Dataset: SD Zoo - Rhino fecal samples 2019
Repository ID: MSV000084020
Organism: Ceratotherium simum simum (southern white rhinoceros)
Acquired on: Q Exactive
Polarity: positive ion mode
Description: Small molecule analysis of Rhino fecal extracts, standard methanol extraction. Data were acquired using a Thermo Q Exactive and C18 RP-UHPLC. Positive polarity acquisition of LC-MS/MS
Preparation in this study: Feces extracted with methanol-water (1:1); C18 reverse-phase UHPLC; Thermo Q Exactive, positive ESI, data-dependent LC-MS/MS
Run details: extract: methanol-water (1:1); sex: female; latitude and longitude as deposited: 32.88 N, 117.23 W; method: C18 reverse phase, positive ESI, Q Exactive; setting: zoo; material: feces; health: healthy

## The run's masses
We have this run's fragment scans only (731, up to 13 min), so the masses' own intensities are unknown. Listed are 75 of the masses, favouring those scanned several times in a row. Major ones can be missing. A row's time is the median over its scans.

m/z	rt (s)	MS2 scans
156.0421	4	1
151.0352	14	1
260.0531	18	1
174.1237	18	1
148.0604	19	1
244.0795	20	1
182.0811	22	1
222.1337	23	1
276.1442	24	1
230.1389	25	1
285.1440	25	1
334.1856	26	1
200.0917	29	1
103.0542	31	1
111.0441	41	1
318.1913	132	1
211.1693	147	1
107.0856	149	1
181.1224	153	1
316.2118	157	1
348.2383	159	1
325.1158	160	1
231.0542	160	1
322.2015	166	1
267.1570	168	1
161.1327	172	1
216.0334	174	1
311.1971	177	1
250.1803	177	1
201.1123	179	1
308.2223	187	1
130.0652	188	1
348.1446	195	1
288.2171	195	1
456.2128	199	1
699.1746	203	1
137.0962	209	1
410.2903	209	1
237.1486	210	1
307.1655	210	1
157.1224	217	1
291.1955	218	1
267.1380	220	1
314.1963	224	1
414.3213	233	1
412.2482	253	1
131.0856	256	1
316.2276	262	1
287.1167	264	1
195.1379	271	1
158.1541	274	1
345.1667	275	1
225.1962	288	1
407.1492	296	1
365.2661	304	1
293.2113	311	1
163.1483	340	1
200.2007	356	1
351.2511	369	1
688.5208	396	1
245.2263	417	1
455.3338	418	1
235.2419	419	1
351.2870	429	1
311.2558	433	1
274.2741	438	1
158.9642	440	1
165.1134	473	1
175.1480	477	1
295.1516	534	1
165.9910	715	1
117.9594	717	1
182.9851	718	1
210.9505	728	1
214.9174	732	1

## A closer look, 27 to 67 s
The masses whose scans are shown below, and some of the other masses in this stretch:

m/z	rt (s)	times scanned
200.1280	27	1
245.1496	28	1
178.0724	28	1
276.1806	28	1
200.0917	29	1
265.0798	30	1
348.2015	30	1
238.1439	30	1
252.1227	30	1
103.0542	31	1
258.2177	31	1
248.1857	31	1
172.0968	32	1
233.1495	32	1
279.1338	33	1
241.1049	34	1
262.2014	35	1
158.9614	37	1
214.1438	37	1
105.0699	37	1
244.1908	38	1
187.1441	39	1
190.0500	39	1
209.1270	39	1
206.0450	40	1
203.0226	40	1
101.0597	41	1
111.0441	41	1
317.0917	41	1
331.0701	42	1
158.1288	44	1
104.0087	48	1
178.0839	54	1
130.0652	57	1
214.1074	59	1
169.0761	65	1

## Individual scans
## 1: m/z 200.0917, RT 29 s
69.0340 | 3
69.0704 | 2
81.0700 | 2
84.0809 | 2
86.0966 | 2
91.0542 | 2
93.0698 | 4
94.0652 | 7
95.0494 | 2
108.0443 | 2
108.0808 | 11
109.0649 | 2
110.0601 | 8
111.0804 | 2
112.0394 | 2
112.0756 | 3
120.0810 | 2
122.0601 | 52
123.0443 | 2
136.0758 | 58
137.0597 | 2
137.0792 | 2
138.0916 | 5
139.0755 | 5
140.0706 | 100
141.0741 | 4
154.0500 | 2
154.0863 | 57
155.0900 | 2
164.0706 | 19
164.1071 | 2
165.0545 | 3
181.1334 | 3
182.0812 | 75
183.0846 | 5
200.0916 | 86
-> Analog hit: Hydroxyphenyllactic acid | O=C(O)C(O)Cc1ccc(O)cc1 | [M+H]+ | delta +17.0265 | +H3N. That gives C9H14NO4+. The formula is firmer than the structure.
Peak assignments:
200.0916 precursor
182.0812 C9H12NO3+ (loss of H2O)
165.0545 C9H9O3+ (loss of H2O + NH3)
164.0706 C9H10NO2+ (loss of 2 H2O)
154.0863 C8H12NO2+ (loss of CH2O2)
140.0706 C7H10NO2+ (loss of C2H4O2)
137.0597 C8H9O2+ (loss of CH5NO2)
136.0758 C8H10NO+ (loss of CH2O2 + H2O)
123.0443 C7H7O2+ (loss of C2H7NO2)
122.0601 C7H8NO+ (loss of C2H6O3)
112.0756 C6H10NO+ (loss of C3H4O3)
109.0649 C7H9O+ (loss of C2H5NO3)
108.0808 C7H10N+ (loss of C2H4O4)
95.0494 C6H7O+
93.0698 C7H9+
91.0542 C7H7+
84.0809 C5H10N+
81.0700 C6H9+

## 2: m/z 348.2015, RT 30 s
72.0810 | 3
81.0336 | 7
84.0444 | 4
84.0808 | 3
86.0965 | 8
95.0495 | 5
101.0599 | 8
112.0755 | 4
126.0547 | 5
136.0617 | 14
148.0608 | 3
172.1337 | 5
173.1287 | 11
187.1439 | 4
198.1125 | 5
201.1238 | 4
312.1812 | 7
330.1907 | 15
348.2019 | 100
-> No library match. No confident formula. Neutral losses: H2O to 330.1907, 2 H2O to 312.1812. Low-mass fragments fit 173.1287 C8H17N2O2+, 172.1337 C9H18NO2+, 148.0608 C5H10NO4+, 136.0617 C5H6N5+, 126.0547 C6H8NO2+, 112.0755 C6H10NO+, 101.0599 C5H9O2+, 95.0495 C6H7O+, 86.0965 C5H12N+, 84.0808 C5H10N+, 84.0444 C4H6NO+, 81.0336 C5H5O+, 72.0810 C4H10N+. Often a marker: 136.0617 (protonated adenine), 86.0965 (leucine or isoleucine immonium), 84.0808 (lysine or pipecolate immonium); isomers are possible.

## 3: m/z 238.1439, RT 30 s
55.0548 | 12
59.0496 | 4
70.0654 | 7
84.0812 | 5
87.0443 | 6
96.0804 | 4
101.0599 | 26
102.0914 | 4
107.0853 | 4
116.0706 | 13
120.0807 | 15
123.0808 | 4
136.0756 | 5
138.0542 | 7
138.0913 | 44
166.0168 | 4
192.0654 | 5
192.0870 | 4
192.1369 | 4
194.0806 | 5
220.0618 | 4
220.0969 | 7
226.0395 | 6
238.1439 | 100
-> The ion is C13H20NO3+. (p = 0.98).
Peak assignments:
238.1439 precursor
194.0806 C10H12NO3+ (loss of C3H8)
138.0913 C8H12NO+
138.0542 C7H8NO2+
136.0756 C8H10NO+
123.0808 C8H11O+
120.0807 C8H10N+
116.0706 C5H10NO2+
107.0853 C8H11+
102.0914 C5H12NO+
101.0599 C5H9O2+
96.0804 C6H10N+
87.0443 C4H7O2+
84.0812 C5H10N+
70.0654 C4H8N+
59.0496 C3H7O+
55.0548 C4H7+
Possible structures for C13H19NO3 [M+H]+ (probability):
7-Angelylretronecine, CC=C(C)C(=O)OC1CCN2CC=C(CO)C12 (0.07)
CC=C(C)C(=O)OCC1=CCC2CCC(O)N12 (0.04)
none of these (0.89)

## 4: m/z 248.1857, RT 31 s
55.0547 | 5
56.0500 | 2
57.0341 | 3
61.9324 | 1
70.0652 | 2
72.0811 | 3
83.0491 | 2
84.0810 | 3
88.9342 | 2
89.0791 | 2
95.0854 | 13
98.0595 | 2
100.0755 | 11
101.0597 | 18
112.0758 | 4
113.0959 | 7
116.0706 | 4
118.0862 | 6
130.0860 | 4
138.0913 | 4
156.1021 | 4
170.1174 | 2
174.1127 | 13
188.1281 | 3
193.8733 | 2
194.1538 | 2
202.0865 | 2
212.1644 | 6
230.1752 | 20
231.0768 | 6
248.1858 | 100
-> The ion is C12H26NO4+. (p = 0.95).
Peak assignments:
248.1858 precursor
230.1752 C12H24NO3+ (loss of H2O)
212.1644 C12H22NO2+ (loss of 2 H2O)
194.1538 C12H20NO+ (loss of 3 H2O)
188.1281 C9H18NO3+ (loss of C3H8O)
174.1127 C8H16NO3+ (loss of C4H10O)
170.1174 C9H16NO2+
130.0860 C6H12NO2+
118.0862 C5H12NO2+
116.0706 C5H10NO2+
113.0959 C7H13O+
112.0758 C6H10NO+
101.0597 C5H9O2+
100.0755 C5H10NO+
98.0595 C5H8NO+
95.0854 C7H11+
84.0810 C5H10N+
83.0491 C5H7O+
72.0811 C4H10N+
70.0652 C4H8N+
57.0341 C3H5O+
56.0500 C3H6N+
55.0547 C4H7+

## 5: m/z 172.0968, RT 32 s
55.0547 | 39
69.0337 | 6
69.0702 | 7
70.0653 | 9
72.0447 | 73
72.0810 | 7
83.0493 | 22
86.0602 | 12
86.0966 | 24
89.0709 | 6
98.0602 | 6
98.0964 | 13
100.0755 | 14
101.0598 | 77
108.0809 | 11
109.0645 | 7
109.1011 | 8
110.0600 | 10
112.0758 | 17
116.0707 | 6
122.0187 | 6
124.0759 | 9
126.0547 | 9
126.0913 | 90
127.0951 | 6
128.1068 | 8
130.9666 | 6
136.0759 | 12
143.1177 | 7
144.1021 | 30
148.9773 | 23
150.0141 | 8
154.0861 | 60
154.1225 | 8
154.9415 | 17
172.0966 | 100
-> C8H14NO3+; most likely C8H13NO3 as [M+H]+. No structure assigned. (p = 0.83).
Peak assignments:
172.0966 precursor
154.0861 C8H12NO2+ (loss of H2O)
144.1021 C7H14NO2+ (loss of CO)
136.0759 C8H10NO+ (loss of 2 H2O)
128.1068 C7H14NO+ (loss of CO2)
126.0913 C7H12NO+ (loss of CH2O2)
126.0547 C6H8NO2+ (loss of C2H6O)
124.0759 C7H10NO+ (loss of CH4O2)
116.0707 C5H10NO2+ (loss of C3H4O)
112.0758 C6H10NO+ (loss of C2H4O2)
110.0600 C6H8NO+ (loss of C2H6O2)
109.0645 C7H9O+ (loss of CH5NO2)
108.0809 C7H10N+ (loss of CH2O2 + H2O)
101.0598 C5H9O2+ (loss of C3H5NO)
100.0755 C5H10NO+ (loss of C3H4O2)
98.0964 C6H12N+ (loss of C2H2O3)
98.0602 C5H8NO+ (loss of C3H6O2)
86.0966 C5H12N+ (loss of C3H2O3)
86.0602 C4H8NO+ (loss of C4H6O2)
83.0493 C5H7O+ (loss of C3H7NO2)
72.0810 C4H10N+
72.0447 C3H6NO+
70.0653 C4H8N+
69.0702 C5H9+
69.0337 C4H5O+
55.0547 C4H7+

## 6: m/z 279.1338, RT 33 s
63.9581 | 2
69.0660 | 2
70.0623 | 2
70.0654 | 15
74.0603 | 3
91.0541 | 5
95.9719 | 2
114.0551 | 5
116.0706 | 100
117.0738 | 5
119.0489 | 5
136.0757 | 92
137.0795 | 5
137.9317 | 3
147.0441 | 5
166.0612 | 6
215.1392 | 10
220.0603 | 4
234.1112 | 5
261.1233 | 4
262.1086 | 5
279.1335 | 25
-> [M+H]+ of tyrosyl-proline (C14H18N2O4); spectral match. C1CCC(C(=O)O)N1C(=O)C(N)Cc1ccc(O)cc1.
Peak assignments:
279.1335 precursor
147.0441 C9H7O2+
136.0757 C8H10NO+ tyrosine immonium
119.0489 C8H7O+
116.0706 C5H10NO2+ (piece *N1CCCC1C(=O)O)
114.0551 C5H8NO2+ (piece *N1CCCC1C(=O)O)
91.0541 C7H7+ benzyl/tropylium
70.0654 C4H8N+ pyrrolinium (proline/pyrrolidine immonium)

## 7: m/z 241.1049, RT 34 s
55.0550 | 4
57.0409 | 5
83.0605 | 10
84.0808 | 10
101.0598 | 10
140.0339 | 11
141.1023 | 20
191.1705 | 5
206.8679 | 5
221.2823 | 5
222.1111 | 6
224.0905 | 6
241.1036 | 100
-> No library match. No confident formula. Low-mass fragments fit 101.0598 C5H9O2+, 84.0808 C5H10N+, 83.0605 C4H7N2+. Often a marker: 84.0808 (lysine or pipecolate immonium); isomers are possible.

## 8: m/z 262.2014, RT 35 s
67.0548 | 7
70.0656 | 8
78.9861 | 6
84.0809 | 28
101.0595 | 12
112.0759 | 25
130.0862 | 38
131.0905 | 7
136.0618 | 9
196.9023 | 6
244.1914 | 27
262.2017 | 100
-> C13H28NO4+; most likely C13H27NO4 as [M+H]+. No structure assigned. (p = 0.71).
Peak assignments:
262.2017 precursor
244.1914 C13H26NO3+ (loss of H2O)
130.0862 C6H12NO2+
112.0759 C6H10NO+
101.0595 C5H9O2+
84.0809 C5H10N+
70.0656 C4H8N+
67.0548 C5H7+

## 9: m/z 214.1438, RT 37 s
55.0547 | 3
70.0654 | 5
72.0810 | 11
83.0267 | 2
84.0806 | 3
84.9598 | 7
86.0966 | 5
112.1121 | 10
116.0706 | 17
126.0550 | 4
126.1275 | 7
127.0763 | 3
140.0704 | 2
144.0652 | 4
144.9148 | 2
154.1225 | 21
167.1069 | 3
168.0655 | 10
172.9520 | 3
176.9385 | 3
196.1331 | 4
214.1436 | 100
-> The ion is C11H20NO3+. (p = 0.99).
Peak assignments:
214.1436 precursor
196.1331 C11H18NO2+ (loss of H2O)
167.1069 C10H15O2+ (loss of CH5NO)
154.1225 C9H16NO+ (loss of C2H4O2)
144.0652 C6H10NO3+ (loss of C5H10)
140.0704 C7H10NO2+ (loss of C4H10O)
127.0763 C7H11O2+ (loss of C4H9NO)
126.1275 C8H16N+ (loss of C3H4O3)
126.0550 C6H8NO2+ (loss of C5H12O)
116.0706 C5H10NO2+ (loss of C6H10O)
112.1121 C7H14N+
86.0966 C5H12N+
84.0806 C5H10N+
72.0810 C4H10N+
70.0654 C4H8N+
55.0547 C4H7+

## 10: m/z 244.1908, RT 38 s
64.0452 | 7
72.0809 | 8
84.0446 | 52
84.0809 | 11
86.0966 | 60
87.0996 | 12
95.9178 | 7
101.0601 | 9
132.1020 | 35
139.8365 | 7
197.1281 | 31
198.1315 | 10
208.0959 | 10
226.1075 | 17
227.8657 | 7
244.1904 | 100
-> C13H26NO3+; most likely C13H25NO3 as [M+H]+. No structure assigned. (p = 0.85). Likely class: Carboxylic acids and derivatives.
Peak assignments:
244.1904 precursor
132.1020 C6H14NO2+
101.0601 C5H9O2+
86.0966 C5H12N+
84.0809 C5H10N+
84.0446 C4H6NO+
72.0809 C4H10N+

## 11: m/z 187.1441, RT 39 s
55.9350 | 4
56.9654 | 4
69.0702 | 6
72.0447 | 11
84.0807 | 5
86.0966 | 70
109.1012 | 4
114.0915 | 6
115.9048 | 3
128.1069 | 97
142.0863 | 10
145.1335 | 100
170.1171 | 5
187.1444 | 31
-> Best structure, with high confidence: N-(5-acetamidopentyl)acetamide, CC(=O)NCCCCCNC(C)=O (C9H18N2O2, [M+H]+). (p = 0.98).
Peak assignments:
187.1444 precursor
170.1171 C9H16NO2+ (loss of NH3)
145.1335 C7H17N2O+ (loss of C2H2O)
142.0863 C7H12NO2+ (loss of C2H7N)
128.1069 C7H14NO+ (piece *CCCCCNC(C)=O)
114.0915 C6H12NO+ (piece *CCCCNC(C)=O)
86.0966 C5H12N+
84.0807 C5H10N+
72.0447 C3H6NO+
69.0702 C5H9+
Possible structures for C9H18N2O2 [M+H]+ (probability):
N-(5-acetamidopentyl)acetamide, CC(=O)NCCCCCNC(C)=O (0.98)
none of these (0.02)

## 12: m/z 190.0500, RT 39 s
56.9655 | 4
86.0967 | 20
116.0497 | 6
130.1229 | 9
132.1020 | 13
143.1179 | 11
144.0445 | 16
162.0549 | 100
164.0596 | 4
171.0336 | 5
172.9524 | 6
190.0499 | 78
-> C10H8NO3+; most likely C10H7NO3 as [M+H]+. No structure assigned. (p = 0.97).
Peak assignments:
190.0499 precursor
162.0549 C9H8NO2+ (loss of CO)
144.0445 C9H6NO+ (loss of CH2O2)
116.0497 C8H6N+ (loss of C2H2O3)

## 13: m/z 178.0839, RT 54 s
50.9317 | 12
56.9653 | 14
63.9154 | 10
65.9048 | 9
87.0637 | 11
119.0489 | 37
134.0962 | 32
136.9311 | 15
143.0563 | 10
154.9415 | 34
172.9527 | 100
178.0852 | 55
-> The ion is C8H13NNaO2+. This ion alone may not settle the call.

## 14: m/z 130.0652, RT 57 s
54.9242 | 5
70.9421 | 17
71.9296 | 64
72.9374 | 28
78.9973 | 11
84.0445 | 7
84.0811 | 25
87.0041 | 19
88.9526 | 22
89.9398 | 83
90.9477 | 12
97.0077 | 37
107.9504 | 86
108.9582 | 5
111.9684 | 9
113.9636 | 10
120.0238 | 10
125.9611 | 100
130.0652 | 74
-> Tentative composition C9H8N+. Much of the strong signal is not assigned to this ion.

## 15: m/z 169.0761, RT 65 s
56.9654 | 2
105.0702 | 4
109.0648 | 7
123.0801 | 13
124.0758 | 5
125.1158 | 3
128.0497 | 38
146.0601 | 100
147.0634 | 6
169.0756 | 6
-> Tentative composition C11H9N2+. Much of the strong signal is not assigned to this ion.

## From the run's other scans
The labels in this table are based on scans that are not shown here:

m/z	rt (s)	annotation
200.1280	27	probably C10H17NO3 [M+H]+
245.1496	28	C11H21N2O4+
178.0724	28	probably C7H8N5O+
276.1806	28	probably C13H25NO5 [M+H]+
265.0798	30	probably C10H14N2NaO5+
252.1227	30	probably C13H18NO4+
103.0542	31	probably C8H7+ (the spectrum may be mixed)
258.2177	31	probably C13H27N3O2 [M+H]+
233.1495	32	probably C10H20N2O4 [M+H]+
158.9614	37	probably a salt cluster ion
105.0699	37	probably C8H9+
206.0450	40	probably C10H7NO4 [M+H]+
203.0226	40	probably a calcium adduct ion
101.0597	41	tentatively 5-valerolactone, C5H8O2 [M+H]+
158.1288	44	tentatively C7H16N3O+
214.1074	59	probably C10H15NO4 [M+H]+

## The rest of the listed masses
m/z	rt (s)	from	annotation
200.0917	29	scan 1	C9H14NO4+
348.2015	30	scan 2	unknown
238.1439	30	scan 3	C13H20NO3+
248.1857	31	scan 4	C12H26NO4+
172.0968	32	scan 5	probably C8H13NO3 [M+H]+
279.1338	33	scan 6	putatively tyrosyl-proline, C14H18N2O4 [M+H]+
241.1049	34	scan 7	unknown
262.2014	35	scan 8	probably C13H27NO4 [M+H]+
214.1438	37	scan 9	C11H20NO3+
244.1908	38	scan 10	probably C13H25NO3 [M+H]+
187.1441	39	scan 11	N-(5-acetamidopentyl)acetamide, C9H18N2O2 [M+H]+
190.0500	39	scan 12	probably C10H7NO3 [M+H]+
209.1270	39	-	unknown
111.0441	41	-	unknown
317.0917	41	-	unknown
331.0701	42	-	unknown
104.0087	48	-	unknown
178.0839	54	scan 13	probably C8H13NNaO2+
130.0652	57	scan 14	tentatively C9H8N+ (the spectrum may be mixed)
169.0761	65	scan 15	tentatively C11H9N2+ (the spectrum may be mixed)